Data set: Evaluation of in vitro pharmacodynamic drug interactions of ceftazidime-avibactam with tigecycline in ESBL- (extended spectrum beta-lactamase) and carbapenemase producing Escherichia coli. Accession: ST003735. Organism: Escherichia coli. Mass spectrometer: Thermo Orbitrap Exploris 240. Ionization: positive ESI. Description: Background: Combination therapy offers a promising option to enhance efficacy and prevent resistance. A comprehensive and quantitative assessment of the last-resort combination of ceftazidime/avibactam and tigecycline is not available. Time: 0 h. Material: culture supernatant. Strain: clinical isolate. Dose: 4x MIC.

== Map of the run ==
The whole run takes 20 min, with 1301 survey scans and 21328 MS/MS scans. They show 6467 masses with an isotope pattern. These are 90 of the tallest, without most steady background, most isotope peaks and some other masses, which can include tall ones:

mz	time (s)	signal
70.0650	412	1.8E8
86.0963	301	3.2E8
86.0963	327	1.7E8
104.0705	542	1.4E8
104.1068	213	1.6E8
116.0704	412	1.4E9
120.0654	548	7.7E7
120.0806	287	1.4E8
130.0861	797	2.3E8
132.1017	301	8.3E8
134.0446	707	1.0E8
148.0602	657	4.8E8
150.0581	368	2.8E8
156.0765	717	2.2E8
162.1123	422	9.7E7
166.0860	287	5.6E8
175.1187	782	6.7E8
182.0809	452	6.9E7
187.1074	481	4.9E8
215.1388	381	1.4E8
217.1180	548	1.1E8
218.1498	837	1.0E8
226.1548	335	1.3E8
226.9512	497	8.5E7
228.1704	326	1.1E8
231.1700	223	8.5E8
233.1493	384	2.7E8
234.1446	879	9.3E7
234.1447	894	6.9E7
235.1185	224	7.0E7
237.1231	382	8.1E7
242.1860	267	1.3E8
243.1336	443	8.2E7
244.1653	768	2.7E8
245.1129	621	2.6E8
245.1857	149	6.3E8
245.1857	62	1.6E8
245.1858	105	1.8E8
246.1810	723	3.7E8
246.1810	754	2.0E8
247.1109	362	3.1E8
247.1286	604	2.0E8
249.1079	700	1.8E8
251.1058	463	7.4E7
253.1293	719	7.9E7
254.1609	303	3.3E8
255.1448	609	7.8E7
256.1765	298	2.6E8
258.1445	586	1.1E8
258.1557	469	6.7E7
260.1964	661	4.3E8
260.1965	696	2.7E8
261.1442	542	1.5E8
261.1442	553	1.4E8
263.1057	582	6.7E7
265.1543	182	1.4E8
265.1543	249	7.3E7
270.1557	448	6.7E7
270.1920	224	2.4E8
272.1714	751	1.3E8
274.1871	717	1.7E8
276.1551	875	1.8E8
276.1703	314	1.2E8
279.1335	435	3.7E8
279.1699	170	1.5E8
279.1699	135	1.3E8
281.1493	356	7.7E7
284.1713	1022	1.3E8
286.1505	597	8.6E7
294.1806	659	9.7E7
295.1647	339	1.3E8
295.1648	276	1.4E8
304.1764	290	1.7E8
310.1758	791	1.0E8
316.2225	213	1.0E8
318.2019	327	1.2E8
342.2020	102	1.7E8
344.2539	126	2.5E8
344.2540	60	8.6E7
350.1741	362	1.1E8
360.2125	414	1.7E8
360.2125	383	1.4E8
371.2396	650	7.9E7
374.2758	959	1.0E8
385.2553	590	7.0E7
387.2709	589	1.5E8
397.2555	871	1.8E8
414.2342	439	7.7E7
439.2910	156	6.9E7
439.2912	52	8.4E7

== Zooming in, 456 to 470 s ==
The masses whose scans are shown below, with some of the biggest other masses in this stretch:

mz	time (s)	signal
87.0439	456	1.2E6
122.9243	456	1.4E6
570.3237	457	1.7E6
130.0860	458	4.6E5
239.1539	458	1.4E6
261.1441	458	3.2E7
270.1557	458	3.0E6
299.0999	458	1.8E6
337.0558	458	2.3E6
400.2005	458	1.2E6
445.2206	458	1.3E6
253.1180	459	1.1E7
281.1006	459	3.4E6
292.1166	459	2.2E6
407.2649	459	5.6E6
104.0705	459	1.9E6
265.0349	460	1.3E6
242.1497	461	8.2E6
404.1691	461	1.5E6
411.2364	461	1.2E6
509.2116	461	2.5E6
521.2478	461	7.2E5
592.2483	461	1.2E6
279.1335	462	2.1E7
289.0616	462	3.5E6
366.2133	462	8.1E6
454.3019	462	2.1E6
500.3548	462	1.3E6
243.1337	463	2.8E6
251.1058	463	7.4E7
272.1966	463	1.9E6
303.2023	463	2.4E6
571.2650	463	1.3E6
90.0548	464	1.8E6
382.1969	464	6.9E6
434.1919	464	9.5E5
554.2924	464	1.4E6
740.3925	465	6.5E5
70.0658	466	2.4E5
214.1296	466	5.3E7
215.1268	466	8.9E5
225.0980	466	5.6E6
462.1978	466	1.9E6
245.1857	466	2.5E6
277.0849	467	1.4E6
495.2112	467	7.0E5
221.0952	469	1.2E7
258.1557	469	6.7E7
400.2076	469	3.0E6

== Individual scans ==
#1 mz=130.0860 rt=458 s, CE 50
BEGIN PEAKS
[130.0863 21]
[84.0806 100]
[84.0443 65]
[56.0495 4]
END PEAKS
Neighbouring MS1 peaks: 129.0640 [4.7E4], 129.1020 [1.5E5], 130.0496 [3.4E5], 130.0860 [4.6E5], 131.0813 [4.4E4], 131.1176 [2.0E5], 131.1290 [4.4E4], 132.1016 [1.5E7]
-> [M+H]+ of C6H11NO2; best candidate, uncertain: Pipecolic acid, O=C(O)C1CCCCN1. Class: Carboxylic acids and derivatives.
Possible structures for C6H11NO2 [M+H]+ (probability):
  Pipecolic acid, O=C(O)C1CCCCN1 (0.70)
  something else (0.30)
Peak formulas, by exact mass:
  130.0863 C6H12NO2+ (precursor)
  84.0806 C5H10N+
  84.0443 C4H6NO+
  56.0495 C3H6N+

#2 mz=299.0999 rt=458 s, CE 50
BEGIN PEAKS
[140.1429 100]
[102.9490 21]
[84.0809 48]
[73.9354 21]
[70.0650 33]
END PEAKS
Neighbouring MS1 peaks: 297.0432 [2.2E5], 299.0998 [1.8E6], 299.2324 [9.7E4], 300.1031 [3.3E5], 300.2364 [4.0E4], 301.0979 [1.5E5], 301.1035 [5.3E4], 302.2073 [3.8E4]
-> [M+K]+ of C11H20N2O5; a weak lead is Isoleucylglutamate, CCC(C)C(N)C(=O)NC(CCC(=O)O)C(=O)O or something close to it. Class: Carboxylic acids and derivatives. Another ion of the same compound would help confirm this.
Peak formulas, by exact mass:
  140.1429 C9H18N+
  84.0809 C5H10N+
  70.0650 C4H8N+

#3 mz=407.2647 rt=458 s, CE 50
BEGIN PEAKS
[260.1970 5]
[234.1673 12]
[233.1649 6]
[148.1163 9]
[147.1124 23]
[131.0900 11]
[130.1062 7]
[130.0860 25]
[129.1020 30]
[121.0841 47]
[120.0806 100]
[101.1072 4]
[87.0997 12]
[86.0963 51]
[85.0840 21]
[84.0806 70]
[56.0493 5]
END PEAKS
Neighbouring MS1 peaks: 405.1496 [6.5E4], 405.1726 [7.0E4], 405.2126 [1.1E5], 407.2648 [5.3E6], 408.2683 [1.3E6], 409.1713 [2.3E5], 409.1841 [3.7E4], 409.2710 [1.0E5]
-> [M+H]+ of C21H34N4O4; a weak lead is phenylalanylleucyllysine, CC(C)CC(NC(=O)C(N)Cc1ccccc1)C(=O)NC(CCCCN)C(=O)O or something close to it. Class: Polypeptides.
Peak formulas, by exact mass:
  260.1970 C12H26N3O3+
  233.1649 C14H21N2O+
  147.1124 C6H15N2O2+
  130.0860 C6H12NO2+
  129.1020 C6H13N2O+
  120.0806 C8H10N+
  101.1072 C5H13N2+
  86.0963 C5H12N+
  84.0806 C5H10N+
  56.0493 C3H6N+

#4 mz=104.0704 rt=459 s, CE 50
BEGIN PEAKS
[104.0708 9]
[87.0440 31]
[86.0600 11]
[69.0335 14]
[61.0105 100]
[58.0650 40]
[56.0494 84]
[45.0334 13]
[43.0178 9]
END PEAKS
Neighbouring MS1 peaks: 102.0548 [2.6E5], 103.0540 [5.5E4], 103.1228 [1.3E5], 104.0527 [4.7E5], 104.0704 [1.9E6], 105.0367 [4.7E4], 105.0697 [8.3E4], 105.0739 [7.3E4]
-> Ion C4H10NO2+, likely [M+H]+ of C4H9NO2; structure open.
Possible structures for C4H9NO2 [M+H]+ (probability):
  (3-aminooxetan-3-yl)methanol, NC1(CO)COC1 (0.11)
  something else (0.89)
Peak formulas, by exact mass:
  104.0708 C4H10NO2+ (precursor)
  87.0440 C4H7O2+
  86.0600 C4H8NO+
  69.0335 C4H5O+
  58.0650 C3H8N+
  56.0494 C3H6N+
  45.0334 C2H5O+
  43.0178 C2H3O+

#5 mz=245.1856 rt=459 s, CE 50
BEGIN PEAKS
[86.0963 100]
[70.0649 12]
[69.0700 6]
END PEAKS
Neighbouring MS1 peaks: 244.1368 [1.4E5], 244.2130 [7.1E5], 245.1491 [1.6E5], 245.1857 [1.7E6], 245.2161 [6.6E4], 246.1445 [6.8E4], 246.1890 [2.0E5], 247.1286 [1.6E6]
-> [M+H]+ of C12H24N2O3; a weak lead is H-Leu-Ile-OH, CCC(C)C(NC(=O)C(N)CC(C)C)C(=O)O or something close to it. Class: Carboxylic acids and derivatives.
Peak formulas, by exact mass:
  86.0963 C5H12N+
  70.0649 C4H8N+
  69.0700 C5H9+

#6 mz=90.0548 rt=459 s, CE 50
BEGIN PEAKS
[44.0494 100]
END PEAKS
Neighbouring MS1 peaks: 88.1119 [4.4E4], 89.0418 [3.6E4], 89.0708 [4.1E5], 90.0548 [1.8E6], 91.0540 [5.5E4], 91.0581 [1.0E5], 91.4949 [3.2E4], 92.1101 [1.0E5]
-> Ion C3H8NO2+, likely [M+H]+ of C3H7NO2; structure open.
Possible structures for C3H7NO2 [M+H]+ (probability):
  Sarcosine, CNCC(=O)O (0.37)
  something else (0.63)
Peak formulas, by exact mass:
  44.0494 C2H6N+

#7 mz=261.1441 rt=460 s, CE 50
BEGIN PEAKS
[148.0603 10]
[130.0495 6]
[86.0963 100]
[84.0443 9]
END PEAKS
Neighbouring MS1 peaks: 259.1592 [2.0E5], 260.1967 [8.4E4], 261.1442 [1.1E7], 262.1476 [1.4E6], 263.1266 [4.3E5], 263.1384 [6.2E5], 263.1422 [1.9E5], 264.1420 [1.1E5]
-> [M+H]+ of C11H20N2O5; probably Leu-Glu, CC(C)CC(N)C(=O)NC(CCC(=O)O)C(=O)O or a near isomer. Class: Carboxylic acids and derivatives.
Peak formulas, by exact mass:
  148.0603 C5H10NO4+
  130.0495 C5H8NO3+
  86.0963 C5H12N+
  84.0443 C4H6NO+

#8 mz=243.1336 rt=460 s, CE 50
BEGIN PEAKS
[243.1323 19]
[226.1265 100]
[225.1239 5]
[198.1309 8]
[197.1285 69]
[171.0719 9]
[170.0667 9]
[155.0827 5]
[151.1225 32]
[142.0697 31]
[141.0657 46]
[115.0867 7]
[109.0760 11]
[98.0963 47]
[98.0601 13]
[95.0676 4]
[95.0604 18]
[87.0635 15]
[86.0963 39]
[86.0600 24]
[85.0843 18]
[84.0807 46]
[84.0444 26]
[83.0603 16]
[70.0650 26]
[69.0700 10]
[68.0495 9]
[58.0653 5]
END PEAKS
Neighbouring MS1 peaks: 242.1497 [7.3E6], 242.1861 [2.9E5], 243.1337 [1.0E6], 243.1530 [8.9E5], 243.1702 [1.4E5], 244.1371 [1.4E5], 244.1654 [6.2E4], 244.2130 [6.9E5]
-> Ion C11H19N2O4+, likely [M+H]+ of C11H18N2O4; structure open. Class: Carboxylic acids and derivatives. The spectrum may be mixed.
Peak formulas, by exact mass:
  243.1323 C11H19N2O4+ (precursor)
  225.1239 C11H17N2O3+
  197.1285 C10H17N2O2+
  151.1225 C9H15N2+
  141.0657 C6H9N2O2+
  115.0867 C5H11N2O+
  109.0760 C6H9N2+
  98.0963 C6H12N+
  98.0601 C5H8NO+
  95.0604 C5H7N2+
  86.0963 C5H12N+
  86.0600 C4H8NO+
  84.0807 C5H10N+
  84.0444 C4H6NO+
  83.0603 C4H7N2+
  70.0650 C4H8N+
  69.0700 C5H9+
  68.0495 C4H6N+
  58.0653 C3H8N+

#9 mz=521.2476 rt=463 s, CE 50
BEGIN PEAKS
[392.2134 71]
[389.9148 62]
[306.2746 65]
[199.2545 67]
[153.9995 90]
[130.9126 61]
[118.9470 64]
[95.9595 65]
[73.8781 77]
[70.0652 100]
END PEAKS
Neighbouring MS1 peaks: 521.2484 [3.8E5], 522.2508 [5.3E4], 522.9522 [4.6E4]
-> Ion formula C22H38KN6O6+; adduct and structure open. Another ion of the same compound would help confirm this.

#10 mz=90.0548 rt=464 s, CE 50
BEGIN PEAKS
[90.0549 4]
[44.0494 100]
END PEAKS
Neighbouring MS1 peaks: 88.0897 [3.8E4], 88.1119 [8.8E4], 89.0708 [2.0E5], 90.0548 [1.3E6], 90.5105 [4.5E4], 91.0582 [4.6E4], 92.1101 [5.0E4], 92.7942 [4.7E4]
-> [M+H]+ of C3H7NO2; best candidate, uncertain: Alanine, CC(N)C(=O)O. Class: Carboxylic acids and derivatives.
Possible structures for C3H7NO2 [M+H]+ (probability):
  Alanine, CC(N)C(=O)O (0.51)
  Sarcosine, CNCC(=O)O (0.13)
  something else (0.36)
Peak formulas, by exact mass:
  90.0549 C3H8NO2+ (precursor)
  44.0494 C2H6N+

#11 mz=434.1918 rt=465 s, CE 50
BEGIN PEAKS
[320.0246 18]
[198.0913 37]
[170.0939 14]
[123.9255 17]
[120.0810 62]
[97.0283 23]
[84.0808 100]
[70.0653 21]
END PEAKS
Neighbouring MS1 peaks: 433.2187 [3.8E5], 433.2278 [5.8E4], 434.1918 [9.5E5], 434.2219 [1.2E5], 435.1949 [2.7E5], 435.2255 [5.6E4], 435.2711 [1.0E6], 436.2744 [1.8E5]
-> Ranked ion formulas (unconfirmed): C21H28N3O7+ 0.89. The first would be C21H27N3O7 as [M+H]+. If C21H28N3O7+: assigned product ions: 198.0913 C13H12NO+, 120.0810 C8H10N+, 97.0283 C5H5O2+, 84.0808 C5H10N+, 70.0653 C4H8N+. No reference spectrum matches.

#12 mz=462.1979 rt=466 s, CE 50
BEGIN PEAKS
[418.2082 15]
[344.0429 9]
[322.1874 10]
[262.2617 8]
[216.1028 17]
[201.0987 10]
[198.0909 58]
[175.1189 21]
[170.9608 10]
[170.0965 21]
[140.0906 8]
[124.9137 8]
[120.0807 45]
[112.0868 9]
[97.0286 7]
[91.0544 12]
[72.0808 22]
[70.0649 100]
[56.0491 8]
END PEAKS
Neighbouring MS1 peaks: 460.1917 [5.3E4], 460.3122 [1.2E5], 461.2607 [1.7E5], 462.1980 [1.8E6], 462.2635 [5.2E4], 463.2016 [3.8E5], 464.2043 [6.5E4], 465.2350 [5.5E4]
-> Neutral losses: CO2 to 418.2082. Ranked ion formulas (unconfirmed): C21H28N5O7+ 0.59. The first would be C21H27N5O7 as [M+H]+. If C21H28N5O7+: peaks explained: 418.2082 C20H28N5O5+, 322.1874 C15H24N5O3+, 201.0987 C7H13N4O3+, 198.0909 C13H12NO+, 175.1189 C6H15N4O2+, 170.0965 C12H12N+, 120.0807 C8H10N+, 112.0868 C5H10N3+, 97.0286 C5H5O2+, 91.0544 C7H7+, 72.0808 C4H10N+, 70.0649 C4H8N+, 56.0491 C3H6N+. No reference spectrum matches.

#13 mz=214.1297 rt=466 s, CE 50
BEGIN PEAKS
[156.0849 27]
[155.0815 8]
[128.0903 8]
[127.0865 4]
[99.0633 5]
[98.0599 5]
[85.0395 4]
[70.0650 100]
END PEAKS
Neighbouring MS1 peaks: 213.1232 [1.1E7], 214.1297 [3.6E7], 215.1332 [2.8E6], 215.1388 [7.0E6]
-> Ion C8H16N5O2+, likely [M+H]+ of C8H15N5O2; structure open.
Possible structures for C8H15N5O2 [M+H]+ (probability):
  2-[3-[(2S)-3,6-dioxopiperazin-2-yl]propyl]guanidine, NC(N)=NCCCC1NC(=O)CNC1=O (0.17)
  something else (0.83)
Peak formulas, by exact mass:
  155.0815 C7H11N2O2+
  127.0865 C6H11N2O+
  98.0599 C5H8NO+
  85.0395 C3H5N2O+
  70.0650 C4H8N+

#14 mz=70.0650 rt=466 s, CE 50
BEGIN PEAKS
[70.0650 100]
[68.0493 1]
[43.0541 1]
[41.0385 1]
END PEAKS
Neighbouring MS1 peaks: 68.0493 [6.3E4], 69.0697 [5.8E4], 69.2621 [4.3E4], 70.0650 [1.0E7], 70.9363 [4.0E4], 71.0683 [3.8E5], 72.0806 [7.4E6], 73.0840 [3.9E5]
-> Appears at about the same time as scan 13, which has this ion among its fragments, so it may be a piece formed before the scan. Without that clue: Ion formula C4H8N+; adduct and structure open.
Peak formulas, by exact mass:
  70.0650 C4H8N+ (precursor)
  43.0541 C3H7+
  41.0385 C3H5+

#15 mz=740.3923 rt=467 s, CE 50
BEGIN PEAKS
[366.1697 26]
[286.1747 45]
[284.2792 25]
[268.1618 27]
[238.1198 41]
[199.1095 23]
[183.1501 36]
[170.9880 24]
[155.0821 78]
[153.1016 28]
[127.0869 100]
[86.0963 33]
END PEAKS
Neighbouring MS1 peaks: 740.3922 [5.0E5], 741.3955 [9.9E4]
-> Low-mass fragments fit 127.0869 C6H11N2O+, 86.0963 C5H12N+. Often a marker: 86.0963 (leucine or isoleucine immonium); isomers are possible. No confident formula. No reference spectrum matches.

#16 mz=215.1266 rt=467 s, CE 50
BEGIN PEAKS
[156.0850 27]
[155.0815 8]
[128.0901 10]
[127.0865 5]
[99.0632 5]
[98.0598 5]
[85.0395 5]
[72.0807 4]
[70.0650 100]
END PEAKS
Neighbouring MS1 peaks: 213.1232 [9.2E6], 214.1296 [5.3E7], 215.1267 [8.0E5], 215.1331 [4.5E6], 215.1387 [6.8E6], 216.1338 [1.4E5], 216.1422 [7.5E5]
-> Low-mass fragments fit 155.0815 C7H11N2O2+, 70.0650 C4H8N+. Often a marker: 70.0650 (proline immonium); isomers are possible. No confident formula. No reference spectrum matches. The spectrum may be mixed.

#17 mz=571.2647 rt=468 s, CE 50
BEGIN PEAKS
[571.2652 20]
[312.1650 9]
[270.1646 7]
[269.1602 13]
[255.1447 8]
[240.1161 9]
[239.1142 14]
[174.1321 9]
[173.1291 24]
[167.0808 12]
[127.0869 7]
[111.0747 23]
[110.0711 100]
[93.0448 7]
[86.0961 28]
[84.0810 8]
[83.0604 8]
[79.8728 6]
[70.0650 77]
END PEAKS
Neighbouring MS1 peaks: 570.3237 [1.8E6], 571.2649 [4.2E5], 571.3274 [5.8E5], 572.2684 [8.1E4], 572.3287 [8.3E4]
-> Ion formula probably C26H40KN6O6+. Another ion of the same compound would help confirm this. The spectrum may be mixed.
Peak formulas, by exact mass:
  571.2652 C26H40KN6O6+ (precursor)
  269.1602 C12H21N4O3+
  255.1447 C11H19N4O3+
  239.1142 C10H15N4O3+
  173.1291 C8H17N2O2+
  167.0808 C8H11N2O2+
  127.0869 C6H11N2O+
  110.0711 C5H8N3+
  93.0448 C5H5N2+
  86.0961 C5H12N+
  84.0810 C5H10N+
  83.0604 C4H7N2+
  70.0650 C4H8N+

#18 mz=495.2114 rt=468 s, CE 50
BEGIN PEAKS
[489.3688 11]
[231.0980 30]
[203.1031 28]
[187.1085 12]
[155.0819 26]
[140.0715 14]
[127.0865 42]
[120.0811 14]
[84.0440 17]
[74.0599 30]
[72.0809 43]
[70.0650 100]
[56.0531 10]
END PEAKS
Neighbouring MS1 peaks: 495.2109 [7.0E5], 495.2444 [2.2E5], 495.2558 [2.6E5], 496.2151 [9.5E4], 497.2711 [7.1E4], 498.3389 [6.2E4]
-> Low-mass fragments fit 127.0865 C6H11N2O+, 120.0811 C8H10N+, 84.0440 C4H6NO+, 74.0599 C3H8NO+, 72.0809 C4H10N+, 70.0650 C4H8N+. Often a marker: 84.0440 (glutamate or glutamine fragment), 70.0650 (proline immonium); isomers are possible. No confident formula. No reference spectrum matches.

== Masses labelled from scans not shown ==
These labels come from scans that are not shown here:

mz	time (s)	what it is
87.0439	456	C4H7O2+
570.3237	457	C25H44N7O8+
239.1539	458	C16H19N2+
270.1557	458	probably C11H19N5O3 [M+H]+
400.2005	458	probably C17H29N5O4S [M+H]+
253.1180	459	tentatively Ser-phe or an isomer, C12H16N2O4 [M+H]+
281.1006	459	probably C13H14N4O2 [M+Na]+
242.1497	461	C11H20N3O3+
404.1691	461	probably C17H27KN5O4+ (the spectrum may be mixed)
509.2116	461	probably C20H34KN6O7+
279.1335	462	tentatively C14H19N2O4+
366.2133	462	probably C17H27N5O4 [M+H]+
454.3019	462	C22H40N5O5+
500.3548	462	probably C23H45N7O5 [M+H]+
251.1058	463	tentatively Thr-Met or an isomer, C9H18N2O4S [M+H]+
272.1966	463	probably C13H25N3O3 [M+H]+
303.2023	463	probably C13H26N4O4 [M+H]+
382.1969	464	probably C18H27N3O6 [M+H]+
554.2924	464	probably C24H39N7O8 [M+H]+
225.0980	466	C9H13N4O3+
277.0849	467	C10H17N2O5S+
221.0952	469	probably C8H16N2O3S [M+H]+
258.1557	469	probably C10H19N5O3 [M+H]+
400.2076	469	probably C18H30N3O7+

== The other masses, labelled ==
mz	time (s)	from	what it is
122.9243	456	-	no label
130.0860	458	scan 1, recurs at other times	tentatively Pipecolic acid, C6H11NO2 [M+H]+ (perhaps background, or a peak's tail)
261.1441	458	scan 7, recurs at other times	likely Leu-Glu or an isomer, C11H20N2O5 [M+H]+ (perhaps background, or a peak's tail)
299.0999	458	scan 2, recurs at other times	tentatively Isoleucylglutamate or an isomer, C11H20N2O5 [M+K]+ (perhaps background, or a peak's tail)
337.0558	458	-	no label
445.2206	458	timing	probably [M+K]+ of the molecule that gives 407.2649 (tentatively phenylalanylleucyllysine or an isomer)
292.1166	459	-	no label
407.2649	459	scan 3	tentatively phenylalanylleucyllysine or an isomer, C21H34N4O4 [M+H]+
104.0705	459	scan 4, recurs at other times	probably C4H9NO2 [M+H]+ (perhaps background, or a peak's tail)
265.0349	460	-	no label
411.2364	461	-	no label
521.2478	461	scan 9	probably C22H38KN6O6+
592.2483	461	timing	probably [M+K]+ of the molecule that gives 554.2924 (C24H39N7O8)
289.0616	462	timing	probably [M+K]+ of the molecule that gives 251.1058 (tentatively Thr-Met or an isomer)
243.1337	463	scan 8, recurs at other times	probably C11H18N2O4 [M+H]+ (the spectrum may be mixed) (perhaps background, or a peak's tail)
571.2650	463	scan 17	tentatively C26H40KN6O6+ (the spectrum may be mixed)
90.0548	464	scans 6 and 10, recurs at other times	tentatively Alanine, C3H7NO2 [M+H]+ (perhaps background, or a peak's tail)
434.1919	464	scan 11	no label
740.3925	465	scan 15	no label
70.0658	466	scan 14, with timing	C4H8N+, probably an in-source fragment of the molecule that gives 214.1296 (C8H15N5O2)
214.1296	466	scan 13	probably C8H15N5O2 [M+H]+
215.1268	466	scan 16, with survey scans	probably an isotope peak of 214.1296
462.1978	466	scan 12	no label
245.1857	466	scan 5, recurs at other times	tentatively H-Leu-Ile-OH or an isomer, C12H24N2O3 [M+H]+ (perhaps background, or a peak's tail)
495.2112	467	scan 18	no label

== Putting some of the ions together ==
- At 459 s, 2 masses probably come from one molecule, tentatively phenylalanylleucyllysine or an isomer (C21H34N4O4): 407.2649 [M+H]+ and 445.2206 [M+K]+.
- At 463 s, 2 masses probably come from one molecule, tentatively Thr-Met or an isomer (C9H18N2O4S): 251.1058 [M+H]+ and 289.0616 [M+K]+.
- At 464 s, 2 masses probably come from one molecule, C24H39N7O8: 554.2924 [M+H]+ and 592.2483 [M+K]+.
- At 466 s, 2 masses probably come from one molecule, C8H15N5O2: 214.1296 [M+H]+ and 70.0658 fragment.